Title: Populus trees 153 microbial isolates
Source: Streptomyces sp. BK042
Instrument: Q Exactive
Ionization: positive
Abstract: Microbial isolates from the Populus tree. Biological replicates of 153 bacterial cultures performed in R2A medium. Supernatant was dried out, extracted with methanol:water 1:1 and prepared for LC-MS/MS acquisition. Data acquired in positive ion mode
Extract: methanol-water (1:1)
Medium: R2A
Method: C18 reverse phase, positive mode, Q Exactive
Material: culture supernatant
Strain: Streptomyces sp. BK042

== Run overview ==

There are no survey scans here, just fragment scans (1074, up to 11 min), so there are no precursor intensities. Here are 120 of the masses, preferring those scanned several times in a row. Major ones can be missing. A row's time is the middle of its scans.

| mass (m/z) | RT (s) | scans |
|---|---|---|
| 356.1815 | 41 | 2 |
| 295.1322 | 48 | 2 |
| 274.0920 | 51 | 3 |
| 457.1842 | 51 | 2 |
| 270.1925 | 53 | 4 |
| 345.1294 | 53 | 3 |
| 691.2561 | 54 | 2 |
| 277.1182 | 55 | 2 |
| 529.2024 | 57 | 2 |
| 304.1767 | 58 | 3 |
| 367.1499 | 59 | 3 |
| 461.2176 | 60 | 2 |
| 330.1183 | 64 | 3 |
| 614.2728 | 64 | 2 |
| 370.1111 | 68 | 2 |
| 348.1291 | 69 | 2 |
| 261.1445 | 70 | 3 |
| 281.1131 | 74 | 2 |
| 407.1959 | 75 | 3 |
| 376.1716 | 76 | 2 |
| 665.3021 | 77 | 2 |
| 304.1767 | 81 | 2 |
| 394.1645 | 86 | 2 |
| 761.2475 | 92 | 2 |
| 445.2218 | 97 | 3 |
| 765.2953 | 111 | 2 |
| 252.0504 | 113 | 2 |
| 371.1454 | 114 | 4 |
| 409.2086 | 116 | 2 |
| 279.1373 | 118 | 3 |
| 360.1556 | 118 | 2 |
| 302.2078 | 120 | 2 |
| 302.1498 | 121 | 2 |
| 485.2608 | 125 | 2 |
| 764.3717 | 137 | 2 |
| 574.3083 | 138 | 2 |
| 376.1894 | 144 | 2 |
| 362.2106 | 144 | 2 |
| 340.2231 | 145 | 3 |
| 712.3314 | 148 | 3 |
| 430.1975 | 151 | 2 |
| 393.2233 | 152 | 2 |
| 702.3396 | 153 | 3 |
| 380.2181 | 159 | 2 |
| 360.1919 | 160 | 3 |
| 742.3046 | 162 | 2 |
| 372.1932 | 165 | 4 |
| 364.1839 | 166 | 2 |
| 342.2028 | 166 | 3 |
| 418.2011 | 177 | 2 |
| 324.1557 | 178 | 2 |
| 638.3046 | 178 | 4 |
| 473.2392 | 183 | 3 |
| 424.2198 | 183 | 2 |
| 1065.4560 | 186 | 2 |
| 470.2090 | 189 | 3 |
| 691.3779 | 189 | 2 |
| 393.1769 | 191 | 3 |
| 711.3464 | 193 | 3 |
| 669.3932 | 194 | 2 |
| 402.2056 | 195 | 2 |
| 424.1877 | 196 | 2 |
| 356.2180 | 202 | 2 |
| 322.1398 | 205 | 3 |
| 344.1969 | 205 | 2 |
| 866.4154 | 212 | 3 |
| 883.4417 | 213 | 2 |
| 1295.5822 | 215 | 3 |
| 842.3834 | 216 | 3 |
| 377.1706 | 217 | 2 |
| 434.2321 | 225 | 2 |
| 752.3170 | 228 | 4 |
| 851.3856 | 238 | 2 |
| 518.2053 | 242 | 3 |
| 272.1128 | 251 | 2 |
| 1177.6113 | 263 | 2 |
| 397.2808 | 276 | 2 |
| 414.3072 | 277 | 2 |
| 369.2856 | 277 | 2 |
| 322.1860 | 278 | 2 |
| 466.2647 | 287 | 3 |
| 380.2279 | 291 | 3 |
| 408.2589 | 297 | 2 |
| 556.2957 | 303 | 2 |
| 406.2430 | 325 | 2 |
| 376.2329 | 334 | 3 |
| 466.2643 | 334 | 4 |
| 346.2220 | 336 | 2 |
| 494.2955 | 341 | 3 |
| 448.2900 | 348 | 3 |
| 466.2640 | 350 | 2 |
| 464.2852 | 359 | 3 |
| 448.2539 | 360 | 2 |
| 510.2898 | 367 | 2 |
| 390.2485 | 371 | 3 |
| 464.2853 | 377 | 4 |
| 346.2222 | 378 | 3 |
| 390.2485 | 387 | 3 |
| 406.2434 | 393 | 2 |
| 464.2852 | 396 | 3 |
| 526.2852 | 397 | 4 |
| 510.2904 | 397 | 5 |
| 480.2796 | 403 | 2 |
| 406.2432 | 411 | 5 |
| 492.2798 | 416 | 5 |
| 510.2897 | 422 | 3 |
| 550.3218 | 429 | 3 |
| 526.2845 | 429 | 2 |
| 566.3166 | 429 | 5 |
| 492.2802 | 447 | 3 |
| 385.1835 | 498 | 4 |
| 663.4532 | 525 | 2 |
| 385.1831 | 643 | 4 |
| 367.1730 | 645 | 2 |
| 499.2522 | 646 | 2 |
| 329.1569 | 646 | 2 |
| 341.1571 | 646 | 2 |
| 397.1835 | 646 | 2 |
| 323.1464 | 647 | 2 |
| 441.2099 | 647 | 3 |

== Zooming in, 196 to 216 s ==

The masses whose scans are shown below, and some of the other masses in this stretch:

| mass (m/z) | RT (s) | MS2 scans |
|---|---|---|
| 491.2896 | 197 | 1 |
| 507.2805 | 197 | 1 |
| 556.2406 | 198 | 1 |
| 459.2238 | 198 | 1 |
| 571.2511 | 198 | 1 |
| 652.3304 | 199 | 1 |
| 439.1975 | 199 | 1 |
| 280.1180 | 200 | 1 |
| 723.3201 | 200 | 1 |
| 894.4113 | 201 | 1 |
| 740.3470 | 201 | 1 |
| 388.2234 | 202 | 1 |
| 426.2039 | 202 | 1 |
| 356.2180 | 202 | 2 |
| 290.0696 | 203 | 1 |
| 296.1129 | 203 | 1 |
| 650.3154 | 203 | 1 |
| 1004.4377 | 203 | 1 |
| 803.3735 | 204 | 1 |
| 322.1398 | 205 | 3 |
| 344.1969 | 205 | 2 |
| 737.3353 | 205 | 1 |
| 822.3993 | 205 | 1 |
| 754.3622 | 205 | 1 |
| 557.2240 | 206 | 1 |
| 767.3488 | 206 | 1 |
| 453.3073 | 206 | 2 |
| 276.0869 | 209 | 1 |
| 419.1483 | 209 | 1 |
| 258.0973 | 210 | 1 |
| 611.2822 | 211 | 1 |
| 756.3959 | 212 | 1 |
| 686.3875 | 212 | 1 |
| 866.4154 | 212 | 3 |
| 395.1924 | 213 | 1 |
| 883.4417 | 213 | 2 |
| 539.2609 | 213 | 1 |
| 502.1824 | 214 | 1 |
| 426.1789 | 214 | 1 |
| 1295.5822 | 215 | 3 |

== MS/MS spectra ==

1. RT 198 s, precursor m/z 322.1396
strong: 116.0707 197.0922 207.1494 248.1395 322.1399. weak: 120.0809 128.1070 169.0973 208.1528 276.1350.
Likely formula C15H19N3O5 ([M+H]+, ion C15H20N3O5+). Estimated probability 0.73.
Peak assignments:
  322.1399: C15H20N3O5+ (precursor)
  248.1395: C13H18N3O2+ (loss of C2H2O3)
  207.1494: C12H19N2O+ (loss of C3HNO4)
  197.0922: C9H13N2O3+ (loss of C6H7NO2)
  169.0973: C8H13N2O2+ (loss of C7H7NO3)
  120.0809: C8H10N+
  116.0707: C5H10NO2+

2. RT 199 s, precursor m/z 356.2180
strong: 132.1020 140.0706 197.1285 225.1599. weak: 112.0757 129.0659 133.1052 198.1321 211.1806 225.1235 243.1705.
Likely formula C17H29N3O5 ([M+H]+, ion C17H30N3O5+). Estimated probability 0.89.
Peak assignments:
  243.1705: C12H23N2O3+ (loss of C5H7NO2)
  225.1599: C12H21N2O2+ (loss of C5H9NO3)
  225.1235: C11H17N2O3+ (loss of C6H13NO2)
  211.1806: C12H23N2O+ (loss of C5H7NO4)
  197.1285: C10H17N2O2+ (loss of C7H13NO3)
  140.0706: C7H10NO2+
  132.1020: C6H14NO2+
  129.0659: C5H9N2O2+
  112.0757: C6H10NO+

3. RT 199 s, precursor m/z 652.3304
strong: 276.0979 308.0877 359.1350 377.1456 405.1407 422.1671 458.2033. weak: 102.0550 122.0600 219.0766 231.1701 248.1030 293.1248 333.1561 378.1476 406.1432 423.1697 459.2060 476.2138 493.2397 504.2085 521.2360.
Low-mass fragments fit 122.0600 C7H8NO+, 102.0550 C4H8NO2+. Formula: undetermined. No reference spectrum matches.

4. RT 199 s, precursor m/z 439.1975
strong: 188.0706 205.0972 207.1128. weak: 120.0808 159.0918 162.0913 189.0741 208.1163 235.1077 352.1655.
Likely NC(CO)C(=O)NC(Cc1ccccc1)C(=O)NC(Cc1c[nH]c2ccccc12)C(=O)O or a close isomer (C23H26N4O5, [M+H]+). Estimated probability 0.70. Likely class: Polypeptides.
Peak assignments:
  235.1077: C12H15N2O3+
  207.1128: C11H15N2O2+
  205.0972: C11H13N2O2+
  188.0706: C11H10NO2+
  159.0918: C10H11N2+
  120.0808: C8H10N+

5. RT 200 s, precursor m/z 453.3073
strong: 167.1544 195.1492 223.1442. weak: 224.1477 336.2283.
Likely formula C23H40N4O5 ([M+H]+, ion C23H41N4O5+). Estimated probability 0.73.
Peak assignments:
  336.2283: C18H30N3O3+ (loss of C5H11NO2)
  223.1442: C12H19N2O2+
  195.1492: C11H19N2O+
  167.1544: C10H19N2+

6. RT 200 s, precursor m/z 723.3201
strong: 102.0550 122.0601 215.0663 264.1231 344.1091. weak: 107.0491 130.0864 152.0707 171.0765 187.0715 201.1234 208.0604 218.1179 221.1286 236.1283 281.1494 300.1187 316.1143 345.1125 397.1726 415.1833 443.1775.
Low-mass fragments fit 171.0765 C7H11N2O3+, 152.0707 C8H10NO2+, 130.0864 C6H12NO2+, 122.0601 C7H8NO+, 102.0550 C4H8NO2+. Formula: undetermined. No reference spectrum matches.

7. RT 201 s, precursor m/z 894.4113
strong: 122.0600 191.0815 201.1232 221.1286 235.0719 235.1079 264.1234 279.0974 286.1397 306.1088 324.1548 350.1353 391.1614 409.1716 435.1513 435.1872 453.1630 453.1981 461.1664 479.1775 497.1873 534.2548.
Likely formula C23H26N4O5 ([2M+NH4]+, ion C46H56N9O10+). Another ion of the same compound would help confirm this. Estimated probability 0.71.
Peak assignments:
  324.1548: C15H22N3O5+
  286.1397: C12H20N3O5+
  279.0974: C13H15N2O5+
  264.1234: C14H18NO4+
  235.1079: C12H15N2O3+
  221.1286: C12H17N2O2+
  201.1232: C9H17N2O3+
  191.0815: C10H11N2O2+
  122.0600: C7H8NO+

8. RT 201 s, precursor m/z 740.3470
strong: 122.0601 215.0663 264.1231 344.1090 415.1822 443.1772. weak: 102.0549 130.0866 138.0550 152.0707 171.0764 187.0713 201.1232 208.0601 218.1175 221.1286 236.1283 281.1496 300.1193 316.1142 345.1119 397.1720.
Low-mass fragments fit 171.0764 C7H11N2O3+, 130.0866 C6H12NO2+, 122.0601 C7H8NO+, 102.0549 C4H8NO2+. Formula: undetermined. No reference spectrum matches.

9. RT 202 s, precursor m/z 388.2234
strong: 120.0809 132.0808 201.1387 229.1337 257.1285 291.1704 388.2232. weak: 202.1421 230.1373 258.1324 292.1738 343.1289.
Likely formula C21H29N3O4 ([M+H]+, ion C21H30N3O4+). Estimated probability 0.87.
Peak assignments:
  388.2232: C21H30N3O4+ (precursor)
  291.1704: C16H23N2O3+ (loss of C5H7NO)
  257.1285: C15H17N2O2+ (loss of C6H13NO2)
  229.1337: C14H17N2O+ (loss of C7H13NO3)
  201.1387: C13H17N2+ (loss of C8H13NO4)
  132.0808: C9H10N+
  120.0809: C8H10N+

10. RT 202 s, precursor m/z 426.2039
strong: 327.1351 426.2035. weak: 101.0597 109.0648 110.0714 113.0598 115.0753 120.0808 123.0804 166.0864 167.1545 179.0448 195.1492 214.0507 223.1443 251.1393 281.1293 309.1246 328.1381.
Low-mass fragments fit 167.1545 C10H19N2+, 113.0598 C6H9O2+. Formula: undetermined. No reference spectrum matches.

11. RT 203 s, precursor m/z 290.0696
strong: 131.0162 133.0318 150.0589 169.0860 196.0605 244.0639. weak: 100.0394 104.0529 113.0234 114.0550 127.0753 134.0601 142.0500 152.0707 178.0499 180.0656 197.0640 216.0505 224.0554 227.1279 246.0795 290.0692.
Likely formula C11H15NO6S ([M+H]+, ion C11H16NO6S+). Estimated probability 0.88. Likely class: Carboxylic acids and derivatives.
Peak assignments:
  290.0692: C11H16NO6S+ (precursor)
  246.0795: C10H16NO4S+ (loss of CO2)
  244.0639: C10H14NO4S+ (loss of CH2O2)
  224.0554: C10H10NO5+
  216.0505: C8H10NO6+ (loss of C3H6S)
  196.0605: C9H10NO4+ (loss of C2H6O2S)
  180.0656: C9H10NO3+ (loss of C2H6O3S)
  178.0499: C9H8NO3+
  169.0860: C9H13O3+ (loss of C2H3NO3S)
  152.0707: C8H10NO2+ (loss of C3H6O4S)
  150.0589: C5H12NO2S+ (loss of C6H4O4)
  142.0500: C6H8NO3+ (loss of C5H8O3S)
  134.0601: C8H8NO+ (loss of C3H8O5S)
  133.0318: C5H9O2S+ (loss of C6H7NO4)
  131.0162: C5H7O2S+ (loss of C6H9NO4)
  127.0753: C7H11O2+ (loss of C4H5NO4S)
  114.0550: C5H8NO2+ (loss of C6H8O4S)
  113.0234: C5H5O3+ (loss of C6H11NO3S)
  104.0529: C4H10NS+ (loss of C7H6O6)
  100.0394: C4H6NO2+ (loss of C7H10O4S)

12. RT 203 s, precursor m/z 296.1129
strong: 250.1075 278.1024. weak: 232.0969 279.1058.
Likely formula C14H17NO6 ([M+H]+, ion C14H18NO6+). Estimated probability 0.94.
Peak assignments:
  278.1024: C14H16NO5+ (loss of H2O)
  250.1075: C13H16NO4+ (loss of CH2O2)
  232.0969: C13H14NO3+ (loss of CH2O2 + H2O)

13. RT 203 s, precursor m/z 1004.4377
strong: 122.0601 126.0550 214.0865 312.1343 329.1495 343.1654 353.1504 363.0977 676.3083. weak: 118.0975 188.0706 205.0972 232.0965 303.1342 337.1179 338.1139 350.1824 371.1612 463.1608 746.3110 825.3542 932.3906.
Low-mass fragments fit 126.0550 C6H8NO2+, 122.0601 C7H8NO+, 118.0975 C4H12N3O+. Formula: undetermined. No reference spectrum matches.

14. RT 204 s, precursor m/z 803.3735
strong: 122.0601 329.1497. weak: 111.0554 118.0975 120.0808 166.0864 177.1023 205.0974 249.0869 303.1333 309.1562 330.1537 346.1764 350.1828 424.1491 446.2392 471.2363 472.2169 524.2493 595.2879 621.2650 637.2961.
Low-mass fragments fit 122.0601 C7H8NO+, 120.0808 C8H10N+, 118.0975 C4H12N3O+, 111.0554 C5H7N2O+. Formula: undetermined. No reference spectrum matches.

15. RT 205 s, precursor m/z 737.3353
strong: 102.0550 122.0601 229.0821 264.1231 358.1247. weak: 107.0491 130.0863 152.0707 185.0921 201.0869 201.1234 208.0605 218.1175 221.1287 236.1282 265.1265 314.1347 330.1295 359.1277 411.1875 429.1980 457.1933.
Low-mass fragments fit 152.0707 C8H10NO2+, 130.0863 C6H12NO2+, 122.0601 C7H8NO+, 102.0550 C4H8NO2+. Formula: undetermined. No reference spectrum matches.

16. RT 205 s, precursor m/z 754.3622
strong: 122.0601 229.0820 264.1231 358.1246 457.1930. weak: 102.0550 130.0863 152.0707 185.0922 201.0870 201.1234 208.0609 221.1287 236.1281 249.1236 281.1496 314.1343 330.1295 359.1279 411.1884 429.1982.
Low-mass fragments fit 122.0601 C7H8NO+, 102.0550 C4H8NO2+. Formula: undetermined. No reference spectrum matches.

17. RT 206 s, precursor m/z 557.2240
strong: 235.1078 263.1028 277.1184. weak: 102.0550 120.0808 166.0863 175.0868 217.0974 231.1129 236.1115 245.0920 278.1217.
The ion is C27H33N4O9+. Estimated probability 1.00. Likely class: Polypeptides.
Peak assignments:
  277.1184: C14H17N2O4+
  263.1028: C13H15N2O4+
  245.0920: C13H13N2O3+
  235.1078: C12H15N2O3+
  231.1129: C13H15N2O2+
  175.0868: C10H11N2O+
  166.0863: C9H12NO2+
  120.0808: C8H10N+
  102.0550: C4H8NO2+

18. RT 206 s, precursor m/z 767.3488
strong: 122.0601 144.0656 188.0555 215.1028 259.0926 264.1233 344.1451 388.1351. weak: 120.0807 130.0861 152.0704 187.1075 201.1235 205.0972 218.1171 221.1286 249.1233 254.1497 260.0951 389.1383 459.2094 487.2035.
Low-mass fragments fit 144.0656 C6H10NO3+, 130.0861 C6H12NO2+, 122.0601 C7H8NO+, 120.0807 C8H10N+. Formula: undetermined. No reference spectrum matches.

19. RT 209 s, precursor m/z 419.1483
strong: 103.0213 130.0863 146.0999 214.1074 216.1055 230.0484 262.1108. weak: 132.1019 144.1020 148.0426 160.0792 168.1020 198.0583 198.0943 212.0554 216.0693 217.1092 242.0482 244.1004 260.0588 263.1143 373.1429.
Neutral losses: CH2O2 to 373.1429. Ranked ion formulas (unconfirmed): C17H27N2O8S+ 0.85. If right, neutral C17H26N2O8S, [M+H]+. Under C17H27N2O8S+: fragment formulas: 373.1429 C16H25N2O6S+, 262.1108 C11H20NO4S+, 260.0588 C10H14NO5S+, 244.1004 C11H18NO3S+, 230.0484 C9H12NO4S+, 216.1055 C10H18NO2S+, 216.0693 C9H14NO3S+, 214.1074 C10H16NO4+, 212.0554 C9H10NO5+, 198.0943 C10H16NOS+, 198.0583 C9H12NO2S+, 168.1020 C9H14NO2+, 160.0792 C7H14NOS+, 148.0426 C5H10NO2S+, 146.0999 C7H16NS+, 144.1020 C7H14NO2+, 132.1019 C6H14NO2+, 130.0863 C6H12NO2+, 103.0213 C4H7OS+. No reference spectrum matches.

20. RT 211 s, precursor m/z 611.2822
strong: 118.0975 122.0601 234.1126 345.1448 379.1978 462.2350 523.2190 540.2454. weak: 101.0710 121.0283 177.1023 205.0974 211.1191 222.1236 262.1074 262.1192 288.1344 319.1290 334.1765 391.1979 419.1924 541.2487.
Low-mass fragments fit 122.0601 C7H8NO+, 118.0975 C4H12N3O+, 101.0710 C4H9N2O+. Ranked ion formulas (unconfirmed): C30H39N6O8+ 0.38. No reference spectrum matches.

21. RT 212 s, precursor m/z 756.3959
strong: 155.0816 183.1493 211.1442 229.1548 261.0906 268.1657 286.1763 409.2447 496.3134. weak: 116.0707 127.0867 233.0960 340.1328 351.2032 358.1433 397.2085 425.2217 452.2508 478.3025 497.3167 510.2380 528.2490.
Low-mass fragments fit 155.0816 C7H11N2O2+, 127.0867 C6H11N2O+, 116.0707 C5H10NO2+. Formula: undetermined. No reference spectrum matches.

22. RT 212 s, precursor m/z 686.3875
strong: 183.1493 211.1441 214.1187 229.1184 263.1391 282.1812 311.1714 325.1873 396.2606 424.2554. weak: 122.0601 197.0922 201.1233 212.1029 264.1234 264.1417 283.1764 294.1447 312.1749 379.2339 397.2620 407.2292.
Likely formula C34H51N7O8 ([M+H]+, ion C34H52N7O8+). Estimated probability 0.98.
Peak assignments:
  424.2554: C20H34N5O5+
  407.2292: C20H31N4O5+
  294.1447: C14H20N3O4+
  282.1812: C14H24N3O3+
  263.1391: C14H19N2O3+
  229.1184: C10H17N2O4+
  214.1187: C9H16N3O3+
  212.1029: C9H14N3O3+
  211.1441: C11H19N2O2+
  201.1233: C9H17N2O3+
  197.0922: C9H13N2O3+
  183.1493: C10H19N2O+
  122.0601: C7H8NO+

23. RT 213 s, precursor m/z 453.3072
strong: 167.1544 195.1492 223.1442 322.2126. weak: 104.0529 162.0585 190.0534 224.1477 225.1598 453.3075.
Best ion formula, uncertain: C23H41N4O5+. Estimated probability 0.55.
Peak assignments:
  453.3075: C23H41N4O5+ (precursor)
  322.2126: C17H28N3O3+ (loss of C6H13NO2)
  223.1442: C12H19N2O2+
  195.1492: C11H19N2O+
  167.1544: C10H19N2+

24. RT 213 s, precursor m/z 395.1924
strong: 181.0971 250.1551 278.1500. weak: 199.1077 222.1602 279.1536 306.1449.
Likely formula C18H26N4O6 ([M+H]+, ion C18H27N4O6+). Estimated probability 0.77.
Peak assignments:
  306.1449: C15H20N3O4+ (loss of C3H7NO2)
  278.1500: C14H20N3O3+ (loss of C4H7NO3)
  250.1551: C13H20N3O2+ (loss of C5H7NO4)
  222.1602: C12H20N3O+ (loss of C6H7NO5)
  199.1077: C9H15N2O3+ (loss of C9H12N2O3)
  181.0971: C9H13N2O2+

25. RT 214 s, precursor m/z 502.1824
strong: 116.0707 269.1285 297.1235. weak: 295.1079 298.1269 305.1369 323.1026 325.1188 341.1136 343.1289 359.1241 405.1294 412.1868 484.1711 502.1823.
Likely formula C24H27N3O9 ([M+H]+, ion C24H28N3O9+). Estimated probability 0.98. Likely class: Carboxylic acids and derivatives.
Peak assignments:
  502.1823: C24H28N3O9+ (precursor)
  412.1868: C22H26N3O5+ (loss of C2H2O4)
  405.1294: C19H21N2O8+ (loss of C5H7NO)
  359.1241: C18H19N2O6+ (loss of C6H9NO3)
  343.1289: C18H19N2O5+ (loss of C6H9NO4)
  341.1136: C18H17N2O5+ (loss of C6H11NO4)
  325.1188: C18H17N2O4+ (loss of C6H11NO5)
  297.1235: C17H17N2O3+
  269.1285: C16H17N2O2+
  116.0707: C5H10NO2+

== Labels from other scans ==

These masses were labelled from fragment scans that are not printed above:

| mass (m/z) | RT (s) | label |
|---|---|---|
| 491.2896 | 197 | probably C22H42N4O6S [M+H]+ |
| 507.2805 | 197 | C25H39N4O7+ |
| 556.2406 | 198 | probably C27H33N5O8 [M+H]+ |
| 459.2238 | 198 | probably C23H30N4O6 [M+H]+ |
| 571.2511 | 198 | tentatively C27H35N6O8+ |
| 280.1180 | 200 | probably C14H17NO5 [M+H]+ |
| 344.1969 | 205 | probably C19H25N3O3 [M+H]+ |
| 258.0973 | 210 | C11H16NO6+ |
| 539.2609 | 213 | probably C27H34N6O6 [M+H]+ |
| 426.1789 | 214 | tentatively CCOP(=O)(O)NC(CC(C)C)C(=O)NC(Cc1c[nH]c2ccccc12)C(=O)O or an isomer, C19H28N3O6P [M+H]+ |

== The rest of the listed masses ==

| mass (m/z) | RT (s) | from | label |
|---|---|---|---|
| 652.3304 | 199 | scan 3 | unknown |
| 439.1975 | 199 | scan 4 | likely NC(CO)C(=O)NC(Cc1ccccc1)C(=O)NC(Cc1c[nH]c2ccccc12)C(=O)O or an isomer, C23H26N4O5 [M+H]+ |
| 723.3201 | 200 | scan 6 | unknown |
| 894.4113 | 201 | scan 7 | probably C23H26N4O5 [2M+NH4]+ |
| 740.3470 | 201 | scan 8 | unknown |
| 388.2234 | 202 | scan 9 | probably C21H29N3O4 [M+H]+ |
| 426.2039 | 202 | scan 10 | unknown |
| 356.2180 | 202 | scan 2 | probably C17H29N3O5 [M+H]+ |
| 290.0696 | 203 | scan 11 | probably C11H15NO6S [M+H]+ |
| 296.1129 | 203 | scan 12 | probably C14H17NO6 [M+H]+ |
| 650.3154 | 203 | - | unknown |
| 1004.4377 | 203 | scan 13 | unknown |
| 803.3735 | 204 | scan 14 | unknown |
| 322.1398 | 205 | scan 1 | probably C15H19N3O5 [M+H]+ |
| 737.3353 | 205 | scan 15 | unknown |
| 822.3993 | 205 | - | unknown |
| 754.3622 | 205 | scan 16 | unknown |
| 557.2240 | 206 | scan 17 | C27H33N4O9+ |
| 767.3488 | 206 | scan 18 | unknown |
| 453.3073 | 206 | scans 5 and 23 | probably C23H40N4O5 [M+H]+ |
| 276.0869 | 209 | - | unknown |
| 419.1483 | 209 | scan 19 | unknown |
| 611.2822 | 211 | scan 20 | unknown |
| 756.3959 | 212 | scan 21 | unknown |
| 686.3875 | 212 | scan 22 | probably C34H51N7O8 [M+H]+ |
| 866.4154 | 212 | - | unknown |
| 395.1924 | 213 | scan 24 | probably C18H26N4O6 [M+H]+ |
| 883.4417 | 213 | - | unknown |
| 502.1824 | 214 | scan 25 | probably C24H27N3O9 [M+H]+ |
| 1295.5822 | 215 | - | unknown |